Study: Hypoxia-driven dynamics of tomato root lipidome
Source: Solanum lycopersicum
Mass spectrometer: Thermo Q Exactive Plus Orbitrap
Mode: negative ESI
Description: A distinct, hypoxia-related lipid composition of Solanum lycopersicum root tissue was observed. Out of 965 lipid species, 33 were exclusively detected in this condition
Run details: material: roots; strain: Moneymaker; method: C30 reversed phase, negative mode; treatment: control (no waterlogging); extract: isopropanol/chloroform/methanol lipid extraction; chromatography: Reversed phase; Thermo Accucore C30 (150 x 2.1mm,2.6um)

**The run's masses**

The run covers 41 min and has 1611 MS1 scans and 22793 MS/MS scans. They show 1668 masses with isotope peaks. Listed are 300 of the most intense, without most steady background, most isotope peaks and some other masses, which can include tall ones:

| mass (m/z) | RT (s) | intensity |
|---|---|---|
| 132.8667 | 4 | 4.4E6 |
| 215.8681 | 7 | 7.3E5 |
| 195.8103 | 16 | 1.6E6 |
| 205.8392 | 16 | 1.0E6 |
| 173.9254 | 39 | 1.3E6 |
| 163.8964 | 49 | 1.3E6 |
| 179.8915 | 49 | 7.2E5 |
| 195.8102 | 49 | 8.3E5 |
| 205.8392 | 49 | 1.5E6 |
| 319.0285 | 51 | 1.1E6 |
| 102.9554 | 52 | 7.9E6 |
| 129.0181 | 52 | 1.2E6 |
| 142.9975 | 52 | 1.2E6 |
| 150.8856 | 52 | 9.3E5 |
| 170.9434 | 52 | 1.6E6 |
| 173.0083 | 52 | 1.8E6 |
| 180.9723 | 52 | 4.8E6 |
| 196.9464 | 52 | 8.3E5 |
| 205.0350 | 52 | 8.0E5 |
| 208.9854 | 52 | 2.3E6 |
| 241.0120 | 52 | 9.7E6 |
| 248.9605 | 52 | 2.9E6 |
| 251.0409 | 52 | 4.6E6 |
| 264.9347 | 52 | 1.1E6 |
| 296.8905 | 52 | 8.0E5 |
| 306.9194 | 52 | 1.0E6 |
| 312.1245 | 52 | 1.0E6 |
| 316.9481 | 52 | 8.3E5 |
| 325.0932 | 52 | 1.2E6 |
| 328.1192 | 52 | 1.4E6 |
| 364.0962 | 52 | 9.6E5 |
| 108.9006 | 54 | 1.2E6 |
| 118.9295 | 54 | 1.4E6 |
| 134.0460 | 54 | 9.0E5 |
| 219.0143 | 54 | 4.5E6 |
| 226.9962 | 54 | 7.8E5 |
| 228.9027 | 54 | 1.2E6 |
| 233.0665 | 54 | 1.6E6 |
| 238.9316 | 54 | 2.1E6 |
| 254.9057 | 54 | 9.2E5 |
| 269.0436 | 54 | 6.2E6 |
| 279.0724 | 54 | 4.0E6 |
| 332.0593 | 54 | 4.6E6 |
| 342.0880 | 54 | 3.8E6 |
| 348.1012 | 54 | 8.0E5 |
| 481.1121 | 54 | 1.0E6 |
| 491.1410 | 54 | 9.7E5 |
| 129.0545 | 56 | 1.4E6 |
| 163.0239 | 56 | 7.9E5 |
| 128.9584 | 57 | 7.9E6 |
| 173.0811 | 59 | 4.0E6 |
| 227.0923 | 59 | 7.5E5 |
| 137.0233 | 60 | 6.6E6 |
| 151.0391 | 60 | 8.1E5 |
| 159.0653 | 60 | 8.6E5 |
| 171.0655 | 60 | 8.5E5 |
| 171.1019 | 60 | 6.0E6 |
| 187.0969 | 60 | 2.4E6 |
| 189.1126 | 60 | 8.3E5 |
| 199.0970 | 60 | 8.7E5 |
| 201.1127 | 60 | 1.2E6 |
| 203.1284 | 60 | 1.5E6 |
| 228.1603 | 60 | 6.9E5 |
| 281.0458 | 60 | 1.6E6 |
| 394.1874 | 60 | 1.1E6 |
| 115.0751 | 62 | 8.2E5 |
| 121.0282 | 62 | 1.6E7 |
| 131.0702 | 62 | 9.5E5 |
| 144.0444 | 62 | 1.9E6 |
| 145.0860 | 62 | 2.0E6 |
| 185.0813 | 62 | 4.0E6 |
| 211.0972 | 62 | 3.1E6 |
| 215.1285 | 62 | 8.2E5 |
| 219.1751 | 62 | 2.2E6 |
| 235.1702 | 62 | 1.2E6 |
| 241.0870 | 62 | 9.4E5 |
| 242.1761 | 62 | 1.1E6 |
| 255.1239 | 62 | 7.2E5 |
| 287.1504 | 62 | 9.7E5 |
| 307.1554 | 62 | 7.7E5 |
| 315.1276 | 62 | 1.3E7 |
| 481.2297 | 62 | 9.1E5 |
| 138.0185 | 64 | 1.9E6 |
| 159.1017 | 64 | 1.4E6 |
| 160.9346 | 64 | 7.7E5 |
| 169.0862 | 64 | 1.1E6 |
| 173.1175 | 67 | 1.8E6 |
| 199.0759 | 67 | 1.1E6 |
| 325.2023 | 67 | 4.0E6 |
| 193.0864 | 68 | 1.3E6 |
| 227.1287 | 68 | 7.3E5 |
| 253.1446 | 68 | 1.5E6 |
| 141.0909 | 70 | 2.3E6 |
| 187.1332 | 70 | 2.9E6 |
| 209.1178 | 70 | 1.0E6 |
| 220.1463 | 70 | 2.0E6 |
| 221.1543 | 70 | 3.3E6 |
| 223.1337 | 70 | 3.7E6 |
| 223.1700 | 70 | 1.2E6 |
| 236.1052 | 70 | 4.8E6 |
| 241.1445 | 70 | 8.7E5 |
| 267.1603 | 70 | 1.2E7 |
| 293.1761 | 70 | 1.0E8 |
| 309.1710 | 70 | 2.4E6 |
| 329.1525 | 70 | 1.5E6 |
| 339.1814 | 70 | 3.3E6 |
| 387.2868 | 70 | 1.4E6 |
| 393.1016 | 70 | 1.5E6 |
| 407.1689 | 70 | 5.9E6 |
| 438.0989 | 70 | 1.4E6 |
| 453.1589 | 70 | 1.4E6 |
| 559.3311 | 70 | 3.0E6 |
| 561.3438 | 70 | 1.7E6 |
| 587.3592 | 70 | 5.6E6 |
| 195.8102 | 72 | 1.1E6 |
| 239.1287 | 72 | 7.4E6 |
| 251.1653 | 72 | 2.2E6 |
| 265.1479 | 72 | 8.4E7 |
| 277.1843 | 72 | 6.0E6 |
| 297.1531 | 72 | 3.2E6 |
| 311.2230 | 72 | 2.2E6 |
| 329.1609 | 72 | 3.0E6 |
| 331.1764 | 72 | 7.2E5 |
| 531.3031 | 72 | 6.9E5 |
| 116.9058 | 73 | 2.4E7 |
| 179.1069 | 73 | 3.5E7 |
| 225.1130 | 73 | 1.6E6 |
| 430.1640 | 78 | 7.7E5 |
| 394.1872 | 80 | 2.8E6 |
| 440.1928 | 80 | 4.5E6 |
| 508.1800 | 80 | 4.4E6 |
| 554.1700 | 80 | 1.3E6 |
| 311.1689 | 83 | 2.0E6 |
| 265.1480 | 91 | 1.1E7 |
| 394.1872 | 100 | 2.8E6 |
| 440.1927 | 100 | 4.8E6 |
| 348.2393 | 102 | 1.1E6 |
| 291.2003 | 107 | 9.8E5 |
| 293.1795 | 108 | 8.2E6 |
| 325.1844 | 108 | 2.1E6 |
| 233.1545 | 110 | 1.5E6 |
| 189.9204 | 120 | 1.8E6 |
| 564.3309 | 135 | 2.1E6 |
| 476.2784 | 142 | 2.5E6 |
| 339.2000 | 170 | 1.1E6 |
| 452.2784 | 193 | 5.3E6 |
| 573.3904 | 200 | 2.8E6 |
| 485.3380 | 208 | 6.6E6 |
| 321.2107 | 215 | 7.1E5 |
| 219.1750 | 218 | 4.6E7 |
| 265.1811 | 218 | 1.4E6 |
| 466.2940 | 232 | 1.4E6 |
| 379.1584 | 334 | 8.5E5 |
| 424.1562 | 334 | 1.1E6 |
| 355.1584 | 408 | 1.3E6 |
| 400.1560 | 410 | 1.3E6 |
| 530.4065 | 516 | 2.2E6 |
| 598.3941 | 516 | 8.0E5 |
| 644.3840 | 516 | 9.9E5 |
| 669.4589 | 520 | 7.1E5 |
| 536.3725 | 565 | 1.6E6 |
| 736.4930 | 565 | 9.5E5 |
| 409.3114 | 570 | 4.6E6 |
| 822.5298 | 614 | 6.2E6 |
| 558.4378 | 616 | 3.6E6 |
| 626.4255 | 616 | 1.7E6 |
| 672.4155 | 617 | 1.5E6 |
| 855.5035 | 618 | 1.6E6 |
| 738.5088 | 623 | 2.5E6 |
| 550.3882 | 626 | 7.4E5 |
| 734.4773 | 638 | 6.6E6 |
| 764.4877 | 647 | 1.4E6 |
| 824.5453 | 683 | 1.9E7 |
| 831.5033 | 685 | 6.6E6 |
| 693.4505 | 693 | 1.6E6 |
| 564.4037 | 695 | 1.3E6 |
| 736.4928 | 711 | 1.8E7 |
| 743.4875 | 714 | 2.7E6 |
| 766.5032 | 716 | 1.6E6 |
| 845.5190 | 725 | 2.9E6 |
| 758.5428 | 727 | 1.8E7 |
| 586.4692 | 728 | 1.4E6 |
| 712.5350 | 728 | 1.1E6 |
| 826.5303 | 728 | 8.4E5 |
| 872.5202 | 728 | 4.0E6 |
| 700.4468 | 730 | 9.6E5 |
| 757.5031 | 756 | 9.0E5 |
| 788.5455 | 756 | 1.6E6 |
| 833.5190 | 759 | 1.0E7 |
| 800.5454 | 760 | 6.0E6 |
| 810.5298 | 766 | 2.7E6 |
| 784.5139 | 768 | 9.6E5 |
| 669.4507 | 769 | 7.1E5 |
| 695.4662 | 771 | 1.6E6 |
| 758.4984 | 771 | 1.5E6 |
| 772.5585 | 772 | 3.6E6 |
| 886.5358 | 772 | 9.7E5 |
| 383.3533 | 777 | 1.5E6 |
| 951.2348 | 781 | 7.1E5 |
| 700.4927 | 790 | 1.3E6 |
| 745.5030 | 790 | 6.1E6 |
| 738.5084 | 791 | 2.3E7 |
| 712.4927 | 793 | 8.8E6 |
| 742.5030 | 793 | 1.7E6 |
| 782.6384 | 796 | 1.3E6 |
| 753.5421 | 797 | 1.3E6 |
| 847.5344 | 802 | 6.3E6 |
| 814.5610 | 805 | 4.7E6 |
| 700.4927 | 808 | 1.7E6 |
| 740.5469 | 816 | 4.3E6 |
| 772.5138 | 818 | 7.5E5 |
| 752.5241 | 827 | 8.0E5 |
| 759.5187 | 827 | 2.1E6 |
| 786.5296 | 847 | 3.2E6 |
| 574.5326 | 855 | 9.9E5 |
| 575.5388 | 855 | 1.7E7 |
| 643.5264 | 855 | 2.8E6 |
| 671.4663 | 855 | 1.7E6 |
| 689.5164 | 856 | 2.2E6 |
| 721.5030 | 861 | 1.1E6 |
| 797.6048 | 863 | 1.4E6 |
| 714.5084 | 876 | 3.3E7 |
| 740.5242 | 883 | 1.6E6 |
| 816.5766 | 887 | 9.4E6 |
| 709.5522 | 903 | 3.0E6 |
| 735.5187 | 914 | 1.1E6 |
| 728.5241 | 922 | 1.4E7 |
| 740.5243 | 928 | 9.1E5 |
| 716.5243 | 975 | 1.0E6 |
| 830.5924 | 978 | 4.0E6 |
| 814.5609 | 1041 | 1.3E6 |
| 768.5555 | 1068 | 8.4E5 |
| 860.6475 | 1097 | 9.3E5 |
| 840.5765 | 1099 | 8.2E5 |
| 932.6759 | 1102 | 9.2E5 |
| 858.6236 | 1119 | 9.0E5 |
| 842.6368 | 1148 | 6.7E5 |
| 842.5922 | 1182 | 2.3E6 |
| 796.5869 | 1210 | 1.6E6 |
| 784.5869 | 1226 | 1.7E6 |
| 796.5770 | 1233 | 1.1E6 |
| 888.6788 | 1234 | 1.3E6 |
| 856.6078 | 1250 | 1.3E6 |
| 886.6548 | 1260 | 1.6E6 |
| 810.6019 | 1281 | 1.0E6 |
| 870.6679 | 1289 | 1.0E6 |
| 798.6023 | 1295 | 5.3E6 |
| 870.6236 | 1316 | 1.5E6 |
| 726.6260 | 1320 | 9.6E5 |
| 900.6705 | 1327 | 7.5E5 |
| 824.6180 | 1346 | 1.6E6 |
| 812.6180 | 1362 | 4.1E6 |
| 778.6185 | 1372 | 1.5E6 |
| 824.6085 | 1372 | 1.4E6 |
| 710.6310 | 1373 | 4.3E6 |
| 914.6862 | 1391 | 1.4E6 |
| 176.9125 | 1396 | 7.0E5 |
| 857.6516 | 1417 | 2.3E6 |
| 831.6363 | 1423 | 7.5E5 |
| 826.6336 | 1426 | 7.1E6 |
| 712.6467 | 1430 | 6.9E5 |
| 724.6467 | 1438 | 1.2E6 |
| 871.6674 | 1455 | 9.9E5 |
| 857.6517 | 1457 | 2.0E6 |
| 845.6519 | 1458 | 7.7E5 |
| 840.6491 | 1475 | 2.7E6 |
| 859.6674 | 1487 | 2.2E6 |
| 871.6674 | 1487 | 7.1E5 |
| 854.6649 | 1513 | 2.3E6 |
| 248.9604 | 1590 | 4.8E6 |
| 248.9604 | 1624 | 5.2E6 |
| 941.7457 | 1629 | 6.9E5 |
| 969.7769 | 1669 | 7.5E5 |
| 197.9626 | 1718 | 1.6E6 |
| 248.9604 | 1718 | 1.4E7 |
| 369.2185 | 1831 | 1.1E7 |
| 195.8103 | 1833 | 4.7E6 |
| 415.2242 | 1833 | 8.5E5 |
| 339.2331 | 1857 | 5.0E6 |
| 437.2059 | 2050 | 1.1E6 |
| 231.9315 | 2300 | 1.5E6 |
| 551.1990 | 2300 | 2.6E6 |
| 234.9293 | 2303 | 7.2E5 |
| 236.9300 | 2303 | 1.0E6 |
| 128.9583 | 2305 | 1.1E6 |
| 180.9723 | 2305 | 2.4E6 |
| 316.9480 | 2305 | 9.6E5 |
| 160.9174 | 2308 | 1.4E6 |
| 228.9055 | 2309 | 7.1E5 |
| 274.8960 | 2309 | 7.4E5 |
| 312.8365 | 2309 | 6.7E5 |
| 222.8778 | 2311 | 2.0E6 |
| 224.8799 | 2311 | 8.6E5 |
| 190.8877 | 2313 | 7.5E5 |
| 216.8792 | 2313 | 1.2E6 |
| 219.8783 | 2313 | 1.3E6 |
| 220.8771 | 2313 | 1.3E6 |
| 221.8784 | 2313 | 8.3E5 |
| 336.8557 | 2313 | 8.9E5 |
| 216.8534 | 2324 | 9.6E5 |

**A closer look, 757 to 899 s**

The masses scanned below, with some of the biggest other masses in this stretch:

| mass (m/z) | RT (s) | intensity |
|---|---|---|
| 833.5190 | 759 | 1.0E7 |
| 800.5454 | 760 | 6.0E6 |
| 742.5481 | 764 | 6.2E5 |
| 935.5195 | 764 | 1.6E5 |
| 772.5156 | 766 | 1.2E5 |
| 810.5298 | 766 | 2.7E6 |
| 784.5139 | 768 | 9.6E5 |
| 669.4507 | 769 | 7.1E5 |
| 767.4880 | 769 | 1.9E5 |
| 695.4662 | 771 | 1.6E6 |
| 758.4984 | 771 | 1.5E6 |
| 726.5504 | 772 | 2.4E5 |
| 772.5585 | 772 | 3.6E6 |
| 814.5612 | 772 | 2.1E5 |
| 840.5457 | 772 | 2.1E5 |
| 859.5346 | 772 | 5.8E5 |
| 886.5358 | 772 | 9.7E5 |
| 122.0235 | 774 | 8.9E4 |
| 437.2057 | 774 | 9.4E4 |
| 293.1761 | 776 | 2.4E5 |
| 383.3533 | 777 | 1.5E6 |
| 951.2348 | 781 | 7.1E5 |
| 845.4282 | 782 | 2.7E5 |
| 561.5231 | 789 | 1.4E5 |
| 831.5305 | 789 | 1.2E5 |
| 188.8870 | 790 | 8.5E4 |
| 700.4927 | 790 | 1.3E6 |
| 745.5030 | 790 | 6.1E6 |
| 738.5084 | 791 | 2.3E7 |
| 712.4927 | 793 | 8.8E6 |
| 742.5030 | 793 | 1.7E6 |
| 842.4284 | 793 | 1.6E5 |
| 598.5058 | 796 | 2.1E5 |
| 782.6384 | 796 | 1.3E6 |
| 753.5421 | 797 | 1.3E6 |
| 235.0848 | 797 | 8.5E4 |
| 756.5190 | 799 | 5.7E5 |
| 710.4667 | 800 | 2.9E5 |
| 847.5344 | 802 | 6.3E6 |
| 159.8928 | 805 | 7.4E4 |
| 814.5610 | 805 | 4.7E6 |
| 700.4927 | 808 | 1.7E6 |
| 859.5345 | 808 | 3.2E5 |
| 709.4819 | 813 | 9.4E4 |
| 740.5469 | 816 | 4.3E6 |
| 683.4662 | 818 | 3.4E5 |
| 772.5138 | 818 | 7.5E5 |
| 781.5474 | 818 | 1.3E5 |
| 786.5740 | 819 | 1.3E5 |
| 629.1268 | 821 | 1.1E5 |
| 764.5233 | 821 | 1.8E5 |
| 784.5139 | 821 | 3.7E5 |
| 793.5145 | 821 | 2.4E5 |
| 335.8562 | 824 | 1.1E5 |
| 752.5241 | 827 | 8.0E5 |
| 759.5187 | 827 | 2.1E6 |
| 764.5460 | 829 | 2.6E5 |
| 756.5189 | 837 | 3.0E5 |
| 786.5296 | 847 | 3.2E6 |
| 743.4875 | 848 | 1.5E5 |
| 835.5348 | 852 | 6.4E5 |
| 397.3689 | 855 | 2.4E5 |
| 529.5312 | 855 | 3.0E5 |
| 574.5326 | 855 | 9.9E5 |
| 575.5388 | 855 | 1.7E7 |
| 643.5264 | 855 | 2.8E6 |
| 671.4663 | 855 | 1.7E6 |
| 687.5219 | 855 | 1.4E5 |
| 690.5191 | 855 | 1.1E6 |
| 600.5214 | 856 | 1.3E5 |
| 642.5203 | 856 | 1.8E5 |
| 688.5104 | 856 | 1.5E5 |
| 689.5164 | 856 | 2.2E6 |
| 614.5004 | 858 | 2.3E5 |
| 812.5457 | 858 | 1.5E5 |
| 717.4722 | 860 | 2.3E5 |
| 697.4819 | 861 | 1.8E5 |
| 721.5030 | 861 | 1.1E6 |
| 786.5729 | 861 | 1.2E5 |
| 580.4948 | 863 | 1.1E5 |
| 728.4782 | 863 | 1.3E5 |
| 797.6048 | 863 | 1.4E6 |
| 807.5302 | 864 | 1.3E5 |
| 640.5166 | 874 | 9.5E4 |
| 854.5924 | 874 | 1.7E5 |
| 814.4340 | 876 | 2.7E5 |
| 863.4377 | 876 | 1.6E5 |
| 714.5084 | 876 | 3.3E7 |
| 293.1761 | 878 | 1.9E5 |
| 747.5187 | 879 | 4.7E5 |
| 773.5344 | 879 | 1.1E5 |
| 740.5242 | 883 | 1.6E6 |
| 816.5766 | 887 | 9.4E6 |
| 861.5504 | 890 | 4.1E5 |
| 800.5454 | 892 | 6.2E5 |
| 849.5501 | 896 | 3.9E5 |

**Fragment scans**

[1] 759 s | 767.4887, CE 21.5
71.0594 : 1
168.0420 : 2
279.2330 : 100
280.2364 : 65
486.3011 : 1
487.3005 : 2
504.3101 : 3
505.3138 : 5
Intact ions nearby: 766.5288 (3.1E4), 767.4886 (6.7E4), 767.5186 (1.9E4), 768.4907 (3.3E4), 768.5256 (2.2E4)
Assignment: Tentative composition C42H72O10P-.
Annotated peaks: m/z 279.2330 C18H31O2-; m/z 505.3138 C22H50O10P-

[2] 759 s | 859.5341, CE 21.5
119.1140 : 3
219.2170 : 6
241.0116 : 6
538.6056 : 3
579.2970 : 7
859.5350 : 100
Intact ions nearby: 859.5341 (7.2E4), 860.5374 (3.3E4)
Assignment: Tentative composition C45H80O13P-.

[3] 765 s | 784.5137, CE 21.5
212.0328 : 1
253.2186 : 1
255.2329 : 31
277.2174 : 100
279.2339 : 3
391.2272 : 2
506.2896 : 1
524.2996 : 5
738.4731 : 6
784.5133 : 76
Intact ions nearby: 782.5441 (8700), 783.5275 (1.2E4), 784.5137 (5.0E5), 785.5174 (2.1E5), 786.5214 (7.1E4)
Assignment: Likely the lipid PS 36:3 (C42H76NO10P, [M-H]-).
Annotated peaks: m/z 255.2329 C16H31O2-; m/z 277.2174 C18H29O2-; m/z 524.2996 C24H47NO9P-; m/z 738.4731 C40H69NO9P- (C2H6O lost); m/z 784.5133 C42H75NO10P- (precursor)

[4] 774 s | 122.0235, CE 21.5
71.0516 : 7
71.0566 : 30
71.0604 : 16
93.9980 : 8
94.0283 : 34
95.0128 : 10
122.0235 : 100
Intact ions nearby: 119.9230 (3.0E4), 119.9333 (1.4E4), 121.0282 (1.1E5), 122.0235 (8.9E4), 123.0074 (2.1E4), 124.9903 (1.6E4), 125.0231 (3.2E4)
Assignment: Precursor loses HCN to 95.0128, CO to 94.0283.

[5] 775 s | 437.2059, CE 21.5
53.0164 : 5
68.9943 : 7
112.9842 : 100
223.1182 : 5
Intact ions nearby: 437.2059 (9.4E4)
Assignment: Tentative composition C23H30N2NaO5-. Another ion of the same compound would help confirm this.

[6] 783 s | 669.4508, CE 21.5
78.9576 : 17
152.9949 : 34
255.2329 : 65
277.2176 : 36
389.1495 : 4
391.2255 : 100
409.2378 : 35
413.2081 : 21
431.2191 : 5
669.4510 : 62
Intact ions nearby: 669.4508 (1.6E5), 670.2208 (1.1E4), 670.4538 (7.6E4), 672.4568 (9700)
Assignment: Lipid: PA 16:0_18:3 (C37H67O8P, [M-H]-). Chain lengths come from the fragments; sn-positions and double-bond positions are open.
Annotated peaks: m/z 152.9949 C3H6O5P-; m/z 255.2329 C16H31O2-; m/z 277.2176 C18H29O2-; m/z 391.2255 C19H36O6P-; m/z 431.2191 C21H36O7P-; m/z 669.4510 C37H66O8P- (precursor)

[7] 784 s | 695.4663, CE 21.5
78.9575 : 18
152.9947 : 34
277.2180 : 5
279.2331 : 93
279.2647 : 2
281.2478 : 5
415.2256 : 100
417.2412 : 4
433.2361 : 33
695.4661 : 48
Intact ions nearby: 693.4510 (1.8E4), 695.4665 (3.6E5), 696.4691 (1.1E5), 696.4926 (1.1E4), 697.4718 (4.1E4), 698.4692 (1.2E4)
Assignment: The fragments point to phosphatidic acid: PA 18:2_18:2, C39H69O8P, [M-H]-.
Annotated peaks: m/z 277.2180 C18H29O2-; m/z 279.2331 C18H31O2-; m/z 281.2478 C18H33O2-; m/z 415.2256 C21H36O6P-; m/z 433.2361 C21H38O7P-; m/z 695.4661 C39H68O8P- (precursor)

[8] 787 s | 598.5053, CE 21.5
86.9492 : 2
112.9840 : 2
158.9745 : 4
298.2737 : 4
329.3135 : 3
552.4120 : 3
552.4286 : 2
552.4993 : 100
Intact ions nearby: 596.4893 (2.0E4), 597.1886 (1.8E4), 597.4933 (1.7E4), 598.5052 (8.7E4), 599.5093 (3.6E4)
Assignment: Composition C35H68NO6-; not identified further.
Annotated peaks: m/z 552.4993 C34H66NO4- (CH2O2 lost)

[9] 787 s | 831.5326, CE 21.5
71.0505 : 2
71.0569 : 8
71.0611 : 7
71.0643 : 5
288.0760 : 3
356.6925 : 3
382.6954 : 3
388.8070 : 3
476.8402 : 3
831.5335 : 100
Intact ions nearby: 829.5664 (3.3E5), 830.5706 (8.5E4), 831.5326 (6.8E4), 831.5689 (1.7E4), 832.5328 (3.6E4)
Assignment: Unassigned.

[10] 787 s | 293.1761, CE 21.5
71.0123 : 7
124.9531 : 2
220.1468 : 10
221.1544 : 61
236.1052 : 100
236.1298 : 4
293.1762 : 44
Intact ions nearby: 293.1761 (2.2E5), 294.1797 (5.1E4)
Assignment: Composition C17H25O4-; not identified further.
Annotated peaks: m/z 221.1544 C14H21O2- (C3H4O2 lost); m/z 236.1052 C13H16O4-•; m/z 293.1762 C17H25O4- (precursor)

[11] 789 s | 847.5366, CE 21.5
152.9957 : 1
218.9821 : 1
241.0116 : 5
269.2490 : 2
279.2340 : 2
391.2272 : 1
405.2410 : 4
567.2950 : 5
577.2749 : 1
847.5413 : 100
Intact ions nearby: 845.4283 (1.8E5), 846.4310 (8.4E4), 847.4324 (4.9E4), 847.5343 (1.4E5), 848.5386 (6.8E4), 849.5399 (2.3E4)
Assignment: Level 3: PI 17:0_18:2 | C44H81O13P | [M-H]-.
Annotated peaks: m/z 152.9957 C3H6O5P-; m/z 241.0116 C6H10O8P-; m/z 269.2490 C17H33O2-; m/z 391.2272 C26H31O3-; m/z 405.2410 C20H38O6P-; m/z 567.2950 C26H48O11P-; m/z 847.5413 C44H80O13P- (precursor)

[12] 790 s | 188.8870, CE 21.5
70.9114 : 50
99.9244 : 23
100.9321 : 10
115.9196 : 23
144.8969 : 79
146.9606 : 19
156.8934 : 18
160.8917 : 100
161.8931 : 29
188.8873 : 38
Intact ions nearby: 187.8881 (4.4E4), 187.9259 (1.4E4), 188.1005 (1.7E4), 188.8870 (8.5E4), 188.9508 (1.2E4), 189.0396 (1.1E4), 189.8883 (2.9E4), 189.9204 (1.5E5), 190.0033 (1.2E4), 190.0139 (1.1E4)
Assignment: Reads as inorganic or metal-containing ion.

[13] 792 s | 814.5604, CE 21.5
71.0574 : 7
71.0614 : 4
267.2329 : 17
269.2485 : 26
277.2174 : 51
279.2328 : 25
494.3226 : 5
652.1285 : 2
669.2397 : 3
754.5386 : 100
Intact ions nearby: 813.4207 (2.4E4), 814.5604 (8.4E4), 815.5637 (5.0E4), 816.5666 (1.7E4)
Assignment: [M+HCOO]- of PC 35:3, C43H80NO8P (rule-based lipid annotation).
Annotated peaks: m/z 267.2329 C17H31O2-; m/z 269.2485 C17H33O2-; m/z 277.2174 C18H29O2-; m/z 279.2328 C18H31O2-; m/z 754.5386 C42H77NO8P- (C2H4O2 lost)

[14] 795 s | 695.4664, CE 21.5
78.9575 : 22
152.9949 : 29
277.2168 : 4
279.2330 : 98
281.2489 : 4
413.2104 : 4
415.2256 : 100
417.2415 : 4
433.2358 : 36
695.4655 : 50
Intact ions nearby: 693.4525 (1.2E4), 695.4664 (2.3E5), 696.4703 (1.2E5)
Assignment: Fragments are those of a phosphatidic acid. Mass fits PA 18:2_18:2, C39H69O8P, as [M-H]-.
Annotated peaks: m/z 152.9949 C3H6O5P-; m/z 277.2168 C18H29O2-; m/z 279.2330 C18H31O2-; m/z 281.2489 C18H33O2-; m/z 413.2104 C21H34O6P-; m/z 415.2256 C21H36O6P-; m/z 433.2358 C21H38O7P-; m/z 695.4655 C39H68O8P- (precursor)

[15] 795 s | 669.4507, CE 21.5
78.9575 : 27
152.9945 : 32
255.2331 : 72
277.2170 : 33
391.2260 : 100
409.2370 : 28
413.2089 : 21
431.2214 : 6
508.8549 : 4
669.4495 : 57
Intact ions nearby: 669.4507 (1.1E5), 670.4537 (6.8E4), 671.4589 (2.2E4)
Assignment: Level 3: PA 16:0_18:3 | C37H67O8P | [M-H]-. Chain lengths come from the fragments; sn-positions and double-bond positions are open.
Annotated peaks: m/z 255.2331 C16H31O2-; m/z 277.2170 C18H29O2-; m/z 391.2260 C19H36O6P-; m/z 409.2370 C19H38O7P-; m/z 413.2089 C21H34O6P-; m/z 431.2214 C21H36O7P-; m/z 669.4495 C37H66O8P- (precursor)

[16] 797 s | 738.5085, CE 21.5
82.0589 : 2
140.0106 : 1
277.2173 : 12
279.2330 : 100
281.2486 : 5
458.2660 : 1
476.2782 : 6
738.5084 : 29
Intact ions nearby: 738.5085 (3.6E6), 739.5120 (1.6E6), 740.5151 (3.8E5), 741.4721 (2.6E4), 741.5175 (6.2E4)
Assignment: [M-H]- of PE 18:2_18:2, C41H74NO8P (rule-based lipid annotation).
Annotated peaks: m/z 277.2173 C18H29O2-; m/z 279.2330 C18H31O2-; m/z 281.2486 C18H33O2-; m/z 476.2782 C23H43NO7P-; m/z 738.5084 C41H73NO8P- (precursor)

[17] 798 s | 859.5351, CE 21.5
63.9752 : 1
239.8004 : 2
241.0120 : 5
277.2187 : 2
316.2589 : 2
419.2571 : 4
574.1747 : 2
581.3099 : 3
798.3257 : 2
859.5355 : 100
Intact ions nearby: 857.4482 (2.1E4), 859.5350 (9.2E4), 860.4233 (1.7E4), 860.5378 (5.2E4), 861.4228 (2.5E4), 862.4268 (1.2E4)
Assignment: Ion C45H80O13P-, likely [M-H]- of C45H81O13P; structure open. Class: Glycerophospholipids.
Annotated peaks: m/z 241.0120 C6H10O8P-; m/z 419.2571 C21H40O6P-; m/z 581.3099 C27H50O11P-; m/z 859.5355 C45H80O13P- (precursor)

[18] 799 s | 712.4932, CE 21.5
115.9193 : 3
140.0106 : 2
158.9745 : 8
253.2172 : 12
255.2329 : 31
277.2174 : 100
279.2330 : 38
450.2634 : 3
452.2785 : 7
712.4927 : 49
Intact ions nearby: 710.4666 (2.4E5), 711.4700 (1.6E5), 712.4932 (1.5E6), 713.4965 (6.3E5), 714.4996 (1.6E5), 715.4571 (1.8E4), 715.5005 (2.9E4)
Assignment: Level 3: PE 34:3 | C39H72NO8P | [M-H]-. Sum composition; the individual chains are not resolved.
Annotated peaks: m/z 253.2172 C16H29O2-; m/z 255.2329 C16H31O2-; m/z 277.2174 C18H29O2-; m/z 279.2330 C18H31O2-; m/z 452.2785 C21H43NO7P-; m/z 712.4927 C39H71NO8P- (precursor)

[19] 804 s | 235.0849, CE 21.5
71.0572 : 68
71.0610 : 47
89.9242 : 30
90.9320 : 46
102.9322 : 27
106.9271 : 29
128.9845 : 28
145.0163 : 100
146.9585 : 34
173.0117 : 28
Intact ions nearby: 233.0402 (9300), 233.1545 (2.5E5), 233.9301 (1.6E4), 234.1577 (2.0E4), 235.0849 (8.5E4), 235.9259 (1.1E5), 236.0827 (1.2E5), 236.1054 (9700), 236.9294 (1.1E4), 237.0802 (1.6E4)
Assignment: No annotation.

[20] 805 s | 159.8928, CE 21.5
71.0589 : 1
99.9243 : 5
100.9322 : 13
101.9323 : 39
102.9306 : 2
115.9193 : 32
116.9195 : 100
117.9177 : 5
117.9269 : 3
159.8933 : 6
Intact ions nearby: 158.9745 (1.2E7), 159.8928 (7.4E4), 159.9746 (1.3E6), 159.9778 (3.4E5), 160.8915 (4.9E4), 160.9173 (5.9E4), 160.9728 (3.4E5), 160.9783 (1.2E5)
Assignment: Reads as inorganic or metal-containing ion. The spectrum may be mixed.

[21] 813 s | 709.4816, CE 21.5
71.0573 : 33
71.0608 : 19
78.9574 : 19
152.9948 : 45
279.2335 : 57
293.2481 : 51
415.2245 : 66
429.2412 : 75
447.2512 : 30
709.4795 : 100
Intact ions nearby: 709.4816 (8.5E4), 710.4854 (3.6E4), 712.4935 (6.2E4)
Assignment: The fragments point to phosphatidic acid: PA 18:2_19:2, C40H71O8P, [M-H]-. Double-bond positions are not determined.
Annotated peaks: m/z 279.2335 C18H31O2-; m/z 293.2481 C19H33O2-; m/z 415.2245 C21H36O6P-; m/z 429.2412 C22H38O6P-; m/z 447.2512 C22H40O7P-; m/z 709.4795 C40H70O8P- (precursor)

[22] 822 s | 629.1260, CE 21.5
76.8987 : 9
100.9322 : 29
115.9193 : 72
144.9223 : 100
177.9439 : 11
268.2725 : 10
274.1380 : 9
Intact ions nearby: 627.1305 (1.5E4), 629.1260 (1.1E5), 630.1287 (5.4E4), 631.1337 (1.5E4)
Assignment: Reads as inorganic or metal-containing ion. This scan alone may not settle the call.

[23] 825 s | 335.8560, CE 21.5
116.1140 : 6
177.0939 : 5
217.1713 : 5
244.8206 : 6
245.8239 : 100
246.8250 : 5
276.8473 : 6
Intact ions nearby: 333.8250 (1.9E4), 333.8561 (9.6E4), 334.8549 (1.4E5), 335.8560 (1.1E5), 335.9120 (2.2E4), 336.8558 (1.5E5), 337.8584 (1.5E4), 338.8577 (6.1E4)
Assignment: Reads as inorganic or metal-containing ion.

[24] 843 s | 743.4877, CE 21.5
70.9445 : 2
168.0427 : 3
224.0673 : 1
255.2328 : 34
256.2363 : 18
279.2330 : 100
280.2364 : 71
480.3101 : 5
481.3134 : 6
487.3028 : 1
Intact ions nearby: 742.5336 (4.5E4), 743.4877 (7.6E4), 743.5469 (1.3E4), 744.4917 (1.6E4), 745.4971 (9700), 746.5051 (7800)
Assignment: Composition C40H72O10P-; not identified further.
Annotated peaks: m/z 255.2328 C16H31O2-; m/z 279.2330 C18H31O2-

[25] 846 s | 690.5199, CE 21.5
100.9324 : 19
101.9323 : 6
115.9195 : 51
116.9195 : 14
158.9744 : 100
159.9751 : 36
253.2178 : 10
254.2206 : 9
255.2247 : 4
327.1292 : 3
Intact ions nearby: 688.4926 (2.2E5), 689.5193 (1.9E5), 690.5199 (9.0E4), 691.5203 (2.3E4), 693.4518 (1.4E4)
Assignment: Reads as inorganic or metal-containing ion.

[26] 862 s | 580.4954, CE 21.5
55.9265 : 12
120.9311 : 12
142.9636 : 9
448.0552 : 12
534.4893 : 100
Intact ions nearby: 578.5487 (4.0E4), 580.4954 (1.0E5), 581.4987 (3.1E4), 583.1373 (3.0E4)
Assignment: Composition C35H66NO5-; not identified further.
Annotated peaks: m/z 534.4893 C34H64NO3- (CH2O2 lost)

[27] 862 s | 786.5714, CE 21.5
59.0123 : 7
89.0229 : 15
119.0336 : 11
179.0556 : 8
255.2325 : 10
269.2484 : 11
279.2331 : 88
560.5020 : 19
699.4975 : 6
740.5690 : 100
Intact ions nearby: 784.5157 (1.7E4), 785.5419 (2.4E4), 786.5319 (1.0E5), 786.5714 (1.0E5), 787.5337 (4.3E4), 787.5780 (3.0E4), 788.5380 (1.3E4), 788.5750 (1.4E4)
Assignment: Ion C43H80NO11-, likely [M+HCOO]- of C42H79NO9; structure open.
Annotated peaks: m/z 179.0556 C6H11O6-; m/z 255.2325 C16H31O2-; m/z 269.2484 C17H33O2-; m/z 279.2331 C18H31O2-; m/z 740.5690 C42H78NO9- (CH2O2 lost)

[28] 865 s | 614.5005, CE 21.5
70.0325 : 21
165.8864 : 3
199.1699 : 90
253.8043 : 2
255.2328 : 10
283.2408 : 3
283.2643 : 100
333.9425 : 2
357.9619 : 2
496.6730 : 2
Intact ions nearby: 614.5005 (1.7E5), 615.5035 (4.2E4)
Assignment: Tentative composition C35H68NO7-.
Annotated peaks: m/z 199.1699 C12H23O2-; m/z 255.2328 C16H31O2-; m/z 283.2643 C18H35O2-

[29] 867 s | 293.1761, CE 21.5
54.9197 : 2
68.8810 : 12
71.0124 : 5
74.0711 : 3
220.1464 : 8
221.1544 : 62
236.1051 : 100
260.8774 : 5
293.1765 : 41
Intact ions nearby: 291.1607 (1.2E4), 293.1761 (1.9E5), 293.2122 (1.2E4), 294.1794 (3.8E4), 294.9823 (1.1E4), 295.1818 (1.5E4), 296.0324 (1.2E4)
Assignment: Ion C17H25O4-, likely [M-H]- of C17H26O4; structure open.
Annotated peaks: m/z 221.1544 C14H21O2- (C3H4O2 lost); m/z 236.1051 C13H16O4-•; m/z 293.1765 C17H25O4- (precursor)
Structure candidates for C17H26O4 [M-H]-, most likely first: CC(C)(C)C1=CC(O)(CCC(=O)O)C=C(C(C)(C)C)C1=O: 0.37; CCOC(=O)C1=CC(O)(C(C)(C)C)C(=O)C(C(C)(C)C)=C1: 0.04; (3,5-ditert-butyl-4-hydroxyphenyl) 3-hydroxypropanoate, CC(C)(C)c1cc(OC(=O)CCO)cc(C(C)(C)C)c1O: 0.04; not listed: 0.55

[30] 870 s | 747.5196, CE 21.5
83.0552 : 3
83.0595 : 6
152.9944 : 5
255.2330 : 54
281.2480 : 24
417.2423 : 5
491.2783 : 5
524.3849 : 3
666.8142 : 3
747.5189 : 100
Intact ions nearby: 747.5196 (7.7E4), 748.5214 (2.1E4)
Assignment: [M-H]- of PG 16:0_18:1, C40H77O10P (rule-based lipid annotation).
Annotated peaks: m/z 255.2330 C16H31O2-; m/z 281.2480 C18H33O2-; m/z 417.2423 C21H38O6P-; m/z 491.2783 C24H44O8P-; m/z 747.5189 C40H76O10P- (precursor)

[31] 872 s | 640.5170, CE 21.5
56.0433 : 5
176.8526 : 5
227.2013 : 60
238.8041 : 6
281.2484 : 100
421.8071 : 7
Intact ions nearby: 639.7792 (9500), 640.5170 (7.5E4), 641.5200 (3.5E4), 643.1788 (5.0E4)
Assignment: Candidate ion formulas, none certain: C37H70NO7-, score 0.77. If C37H70NO7-: fragments: 281.2484 C18H33O2-, 227.2013 C14H27O2-.

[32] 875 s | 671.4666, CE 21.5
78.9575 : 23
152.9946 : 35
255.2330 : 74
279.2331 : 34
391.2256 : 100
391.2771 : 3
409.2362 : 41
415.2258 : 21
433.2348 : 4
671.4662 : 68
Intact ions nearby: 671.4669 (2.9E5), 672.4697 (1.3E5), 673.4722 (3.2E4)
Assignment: Lipid: PA 16:0_18:2 (C37H69O8P, [M-H]-).
Annotated peaks: m/z 255.2330 C16H31O2-; m/z 279.2331 C18H31O2-; m/z 391.2256 C19H36O6P-; m/z 409.2362 C19H38O7P-; m/z 415.2258 C21H36O6P-; m/z 433.2348 C21H38O7P-; m/z 671.4662 C37H68O8P- (precursor)

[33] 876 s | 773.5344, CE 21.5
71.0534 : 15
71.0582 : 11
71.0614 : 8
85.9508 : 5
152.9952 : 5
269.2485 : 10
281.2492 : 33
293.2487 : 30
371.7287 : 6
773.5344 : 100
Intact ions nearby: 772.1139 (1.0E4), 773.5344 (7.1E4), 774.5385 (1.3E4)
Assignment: Lipid: PG 18:1_18:1 (C42H79O10P, [M-H]-).
Annotated peaks: m/z 152.9952 C3H6O5P-; m/z 269.2485 C17H33O2-; m/z 281.2492 C18H33O2-; m/z 293.2487 C19H33O2-; m/z 773.5344 C42H78O10P- (precursor)

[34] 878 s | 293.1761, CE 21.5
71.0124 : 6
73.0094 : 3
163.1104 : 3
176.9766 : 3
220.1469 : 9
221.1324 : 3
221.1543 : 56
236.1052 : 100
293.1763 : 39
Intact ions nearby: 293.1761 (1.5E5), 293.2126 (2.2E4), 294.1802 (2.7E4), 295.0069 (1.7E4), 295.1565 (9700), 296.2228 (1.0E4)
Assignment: Composition C17H25O4-; not identified further.
Annotated peaks: m/z 221.1543 C14H21O2- (C3H4O2 lost); m/z 236.1052 C13H16O4-•; m/z 293.1763 C17H25O4- (precursor)

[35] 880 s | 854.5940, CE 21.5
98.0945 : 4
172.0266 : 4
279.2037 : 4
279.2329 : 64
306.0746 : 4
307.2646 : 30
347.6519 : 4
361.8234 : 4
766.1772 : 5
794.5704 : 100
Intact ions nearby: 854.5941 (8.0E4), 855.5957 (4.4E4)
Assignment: Fragments are those of a phosphatidylcholine. Mass fits PC 18:2_20:2, C46H84NO8P, as [M+HCOO]-.
Annotated peaks: m/z 279.2329 C18H31O2-; m/z 306.0746 C11H17NO7P-; m/z 307.2646 C20H35O2-; m/z 794.5704 C45H81NO8P- (C2H4O2 lost)

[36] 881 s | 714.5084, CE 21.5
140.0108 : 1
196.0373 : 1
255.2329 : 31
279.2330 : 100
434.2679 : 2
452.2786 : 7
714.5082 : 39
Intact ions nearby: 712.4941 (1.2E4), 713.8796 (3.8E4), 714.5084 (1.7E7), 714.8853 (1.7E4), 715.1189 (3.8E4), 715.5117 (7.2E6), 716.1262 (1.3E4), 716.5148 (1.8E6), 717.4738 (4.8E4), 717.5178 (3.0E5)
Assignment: [M-H]- of PE 16:0_18:2, C39H74NO8P (rule-based lipid annotation).
Annotated peaks: m/z 255.2329 C16H31O2-; m/z 279.2330 C18H31O2-; m/z 452.2786 C21H43NO7P-; m/z 714.5082 C39H73NO8P- (precursor)

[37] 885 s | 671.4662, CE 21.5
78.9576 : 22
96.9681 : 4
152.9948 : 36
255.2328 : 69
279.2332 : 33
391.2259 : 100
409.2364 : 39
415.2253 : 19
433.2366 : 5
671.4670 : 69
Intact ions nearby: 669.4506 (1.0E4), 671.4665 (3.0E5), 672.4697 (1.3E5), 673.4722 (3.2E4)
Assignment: The fragments point to phosphatidic acid: PA 16:0_18:2, C37H69O8P, [M-H]-.
Annotated peaks: m/z 152.9948 C3H6O5P-; m/z 255.2328 C16H31O2-; m/z 279.2332 C18H31O2-; m/z 391.2259 C19H36O6P-; m/z 409.2364 C19H38O7P-; m/z 415.2253 C21H36O6P-; m/z 433.2366 C21H38O7P-; m/z 671.4670 C37H68O8P- (precursor)

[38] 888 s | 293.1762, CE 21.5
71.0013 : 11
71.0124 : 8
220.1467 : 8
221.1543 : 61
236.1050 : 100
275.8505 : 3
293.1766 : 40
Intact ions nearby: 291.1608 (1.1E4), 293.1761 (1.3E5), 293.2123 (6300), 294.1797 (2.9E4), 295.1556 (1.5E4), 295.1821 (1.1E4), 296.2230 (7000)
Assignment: Ion C17H25O4-, likely [M-H]- of C17H26O4; structure open.
Annotated peaks: m/z 221.1543 C14H21O2- (C3H4O2 lost); m/z 236.1050 C13H16O4-•; m/z 293.1766 C17H25O4- (precursor)
Structure candidates for C17H26O4 [M-H]-, most likely first: CC(C)(C)C1=CC(O)(CCC(=O)O)C=C(C(C)(C)C)C1=O: 0.37; CCOC(=O)C1=CC(O)(C(C)(C)C)C(=O)C(C(C)(C)C)=C1: 0.04; (3,5-ditert-butyl-4-hydroxyphenyl) 3-hydroxypropanoate, CC(C)(C)c1cc(OC(=O)CCO)cc(C(C)(C)C)c1O: 0.04; not listed: 0.55

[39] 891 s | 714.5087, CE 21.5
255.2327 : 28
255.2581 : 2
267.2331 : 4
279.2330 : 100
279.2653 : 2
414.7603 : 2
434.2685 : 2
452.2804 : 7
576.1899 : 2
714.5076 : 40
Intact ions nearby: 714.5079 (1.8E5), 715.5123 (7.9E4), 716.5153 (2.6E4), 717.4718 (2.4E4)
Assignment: Ion C39H73NO8P-, likely [M-H]- of C39H74NO8P; structure open. Class: Glycerophospholipids.
Annotated peaks: m/z 255.2327 C16H31O2-; m/z 279.2330 C18H31O2-; m/z 714.5076 C39H73NO8P- (precursor)

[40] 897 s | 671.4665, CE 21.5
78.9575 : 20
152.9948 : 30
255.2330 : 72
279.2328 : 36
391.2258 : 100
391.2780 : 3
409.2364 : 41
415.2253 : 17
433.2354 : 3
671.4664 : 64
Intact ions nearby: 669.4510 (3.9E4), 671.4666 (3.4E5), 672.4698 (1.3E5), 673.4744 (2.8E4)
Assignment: [M-H]- of PA 16:0_18:2, C37H69O8P (rule-based lipid annotation). Chain lengths come from the fragments; sn-positions and double-bond positions are open.
Annotated peaks: m/z 255.2330 C16H31O2-; m/z 279.2328 C18H31O2-; m/z 391.2258 C19H36O6P-; m/z 409.2364 C19H38O7P-; m/z 415.2253 C21H36O6P-; m/z 671.4664 C37H68O8P- (precursor)

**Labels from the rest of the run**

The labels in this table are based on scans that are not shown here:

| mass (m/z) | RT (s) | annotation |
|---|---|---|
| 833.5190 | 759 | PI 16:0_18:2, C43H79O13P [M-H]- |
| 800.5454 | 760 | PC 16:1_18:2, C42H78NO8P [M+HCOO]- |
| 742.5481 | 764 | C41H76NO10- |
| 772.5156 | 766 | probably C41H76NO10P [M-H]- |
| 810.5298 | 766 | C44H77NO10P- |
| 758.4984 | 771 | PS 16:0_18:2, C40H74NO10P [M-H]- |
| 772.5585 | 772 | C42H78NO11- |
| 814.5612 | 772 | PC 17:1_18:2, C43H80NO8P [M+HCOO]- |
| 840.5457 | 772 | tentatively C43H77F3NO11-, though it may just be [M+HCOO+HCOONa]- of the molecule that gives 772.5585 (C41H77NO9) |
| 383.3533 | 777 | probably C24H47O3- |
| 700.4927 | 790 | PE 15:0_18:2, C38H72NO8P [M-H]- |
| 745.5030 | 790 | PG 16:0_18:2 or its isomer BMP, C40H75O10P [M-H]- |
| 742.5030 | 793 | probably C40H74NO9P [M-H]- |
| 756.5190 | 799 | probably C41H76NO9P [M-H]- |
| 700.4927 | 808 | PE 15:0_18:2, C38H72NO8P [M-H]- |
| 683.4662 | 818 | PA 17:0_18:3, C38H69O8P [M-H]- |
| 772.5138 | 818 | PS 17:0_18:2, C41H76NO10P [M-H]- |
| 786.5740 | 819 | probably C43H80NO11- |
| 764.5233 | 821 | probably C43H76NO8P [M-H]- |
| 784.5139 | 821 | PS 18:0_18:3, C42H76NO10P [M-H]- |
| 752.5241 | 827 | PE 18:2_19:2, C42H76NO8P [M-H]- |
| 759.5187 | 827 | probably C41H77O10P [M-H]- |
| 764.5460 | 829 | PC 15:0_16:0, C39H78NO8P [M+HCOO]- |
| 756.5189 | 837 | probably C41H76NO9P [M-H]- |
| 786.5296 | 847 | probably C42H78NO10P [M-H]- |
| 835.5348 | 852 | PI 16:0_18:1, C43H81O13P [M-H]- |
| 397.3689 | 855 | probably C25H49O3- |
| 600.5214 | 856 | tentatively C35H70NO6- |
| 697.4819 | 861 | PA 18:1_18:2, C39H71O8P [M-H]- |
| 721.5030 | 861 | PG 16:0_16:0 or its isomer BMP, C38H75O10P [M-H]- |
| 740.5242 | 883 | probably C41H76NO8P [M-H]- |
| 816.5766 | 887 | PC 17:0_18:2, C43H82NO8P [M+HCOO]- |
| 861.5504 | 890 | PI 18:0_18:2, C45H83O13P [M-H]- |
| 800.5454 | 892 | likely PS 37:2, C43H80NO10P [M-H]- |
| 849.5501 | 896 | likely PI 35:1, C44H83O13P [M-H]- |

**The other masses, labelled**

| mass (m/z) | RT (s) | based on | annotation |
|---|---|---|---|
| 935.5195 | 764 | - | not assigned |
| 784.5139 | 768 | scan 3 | likely PS 36:3, C42H76NO10P [M-H]- |
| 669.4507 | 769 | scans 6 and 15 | PA 16:0_18:3, C37H67O8P [M-H]- |
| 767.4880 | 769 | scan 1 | tentatively C42H72O10P- |
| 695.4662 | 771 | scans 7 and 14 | PA 18:2_18:2, C39H69O8P [M-H]- |
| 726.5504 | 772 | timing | probably [M-H]- of the molecule that gives 772.5585 (C41H77NO9) |
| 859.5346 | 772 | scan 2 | tentatively C45H80O13P- |
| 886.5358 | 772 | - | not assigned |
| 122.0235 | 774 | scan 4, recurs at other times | not assigned (perhaps background, or a peak's tail) |
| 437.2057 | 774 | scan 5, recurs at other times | tentatively C23H30N2NaO5- (perhaps background, or a peak's tail) |
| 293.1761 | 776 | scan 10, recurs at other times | C17H25O4- (perhaps background, or a peak's tail) |
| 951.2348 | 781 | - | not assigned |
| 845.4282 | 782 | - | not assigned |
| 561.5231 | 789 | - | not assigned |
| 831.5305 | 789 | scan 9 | not assigned |
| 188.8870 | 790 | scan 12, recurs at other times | probably an inorganic or metal-containing ion (perhaps background, or a peak's tail) |
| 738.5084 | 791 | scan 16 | PE 18:2_18:2, C41H74NO8P [M-H]- |
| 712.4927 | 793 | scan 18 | PE 34:3, C39H72NO8P [M-H]- |
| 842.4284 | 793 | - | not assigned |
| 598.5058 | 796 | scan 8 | C35H68NO6- |
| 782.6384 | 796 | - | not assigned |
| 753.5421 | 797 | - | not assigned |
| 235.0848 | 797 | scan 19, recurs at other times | not assigned (perhaps background, or a peak's tail) |
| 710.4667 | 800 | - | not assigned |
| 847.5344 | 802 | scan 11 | PI 17:0_18:2, C44H81O13P [M-H]- |
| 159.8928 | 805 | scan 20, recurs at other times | probably an inorganic or metal-containing ion (perhaps background, or a peak's tail) |
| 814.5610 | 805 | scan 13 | PC 35:3, C43H80NO8P [M+HCOO]- |
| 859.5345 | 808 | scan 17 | probably C45H81O13P [M-H]- |
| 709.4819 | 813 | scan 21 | PA 18:2_19:2, C40H71O8P [M-H]- |
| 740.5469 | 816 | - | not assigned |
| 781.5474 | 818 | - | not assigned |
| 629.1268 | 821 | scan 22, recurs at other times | probably an inorganic or metal-containing ion (perhaps background, or a peak's tail) |
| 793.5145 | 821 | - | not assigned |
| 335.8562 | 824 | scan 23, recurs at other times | probably an inorganic or metal-containing ion (perhaps background, or a peak's tail) |
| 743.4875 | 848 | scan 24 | C40H72O10P- |
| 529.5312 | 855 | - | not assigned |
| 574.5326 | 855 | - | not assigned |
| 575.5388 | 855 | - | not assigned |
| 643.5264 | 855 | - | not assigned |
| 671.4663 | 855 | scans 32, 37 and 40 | PA 16:0_18:2, C37H69O8P [M-H]- |
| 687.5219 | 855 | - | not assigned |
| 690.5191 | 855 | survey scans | probably an isotope peak of 689.5164 |
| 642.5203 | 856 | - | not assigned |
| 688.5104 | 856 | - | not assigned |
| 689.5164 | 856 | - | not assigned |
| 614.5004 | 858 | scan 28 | tentatively C35H68NO7- |
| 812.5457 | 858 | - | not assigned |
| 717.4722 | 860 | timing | probably [M+HCOO]- of the molecule that gives 671.4663 (PA 16:0_18:2) |
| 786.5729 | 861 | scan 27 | probably C42H79NO9 [M+HCOO]- |
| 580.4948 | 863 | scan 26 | C35H66NO5- |
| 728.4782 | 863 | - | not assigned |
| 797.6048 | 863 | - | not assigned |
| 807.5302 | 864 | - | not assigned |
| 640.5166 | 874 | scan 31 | not assigned |
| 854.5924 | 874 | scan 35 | PC 18:2_20:2, C46H84NO8P [M+HCOO]- |
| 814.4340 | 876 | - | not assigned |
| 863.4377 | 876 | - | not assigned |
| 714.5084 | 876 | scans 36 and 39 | PE 16:0_18:2, C39H74NO8P [M-H]- |
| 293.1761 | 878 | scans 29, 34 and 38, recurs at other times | probably C17H26O4 [M-H]- (perhaps background, or a peak's tail) |
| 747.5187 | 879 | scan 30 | PG 16:0_18:1 or its isomer BMP, C40H77O10P [M-H]- |
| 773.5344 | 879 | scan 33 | PG 18:1_18:1 or its isomer BMP, C42H79O10P [M-H]- |

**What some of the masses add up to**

- At 772 s, 2 masses probably come from one molecule, C41H77NO9: 772.5585 [M+HCOO]- and 726.5504 [M-H]-.
- At 855 s, 2 masses probably come from one molecule, PA 16:0_18:2 (C37H69O8P): 671.4663 [M-H]- and 717.4722 [M+HCOO]-.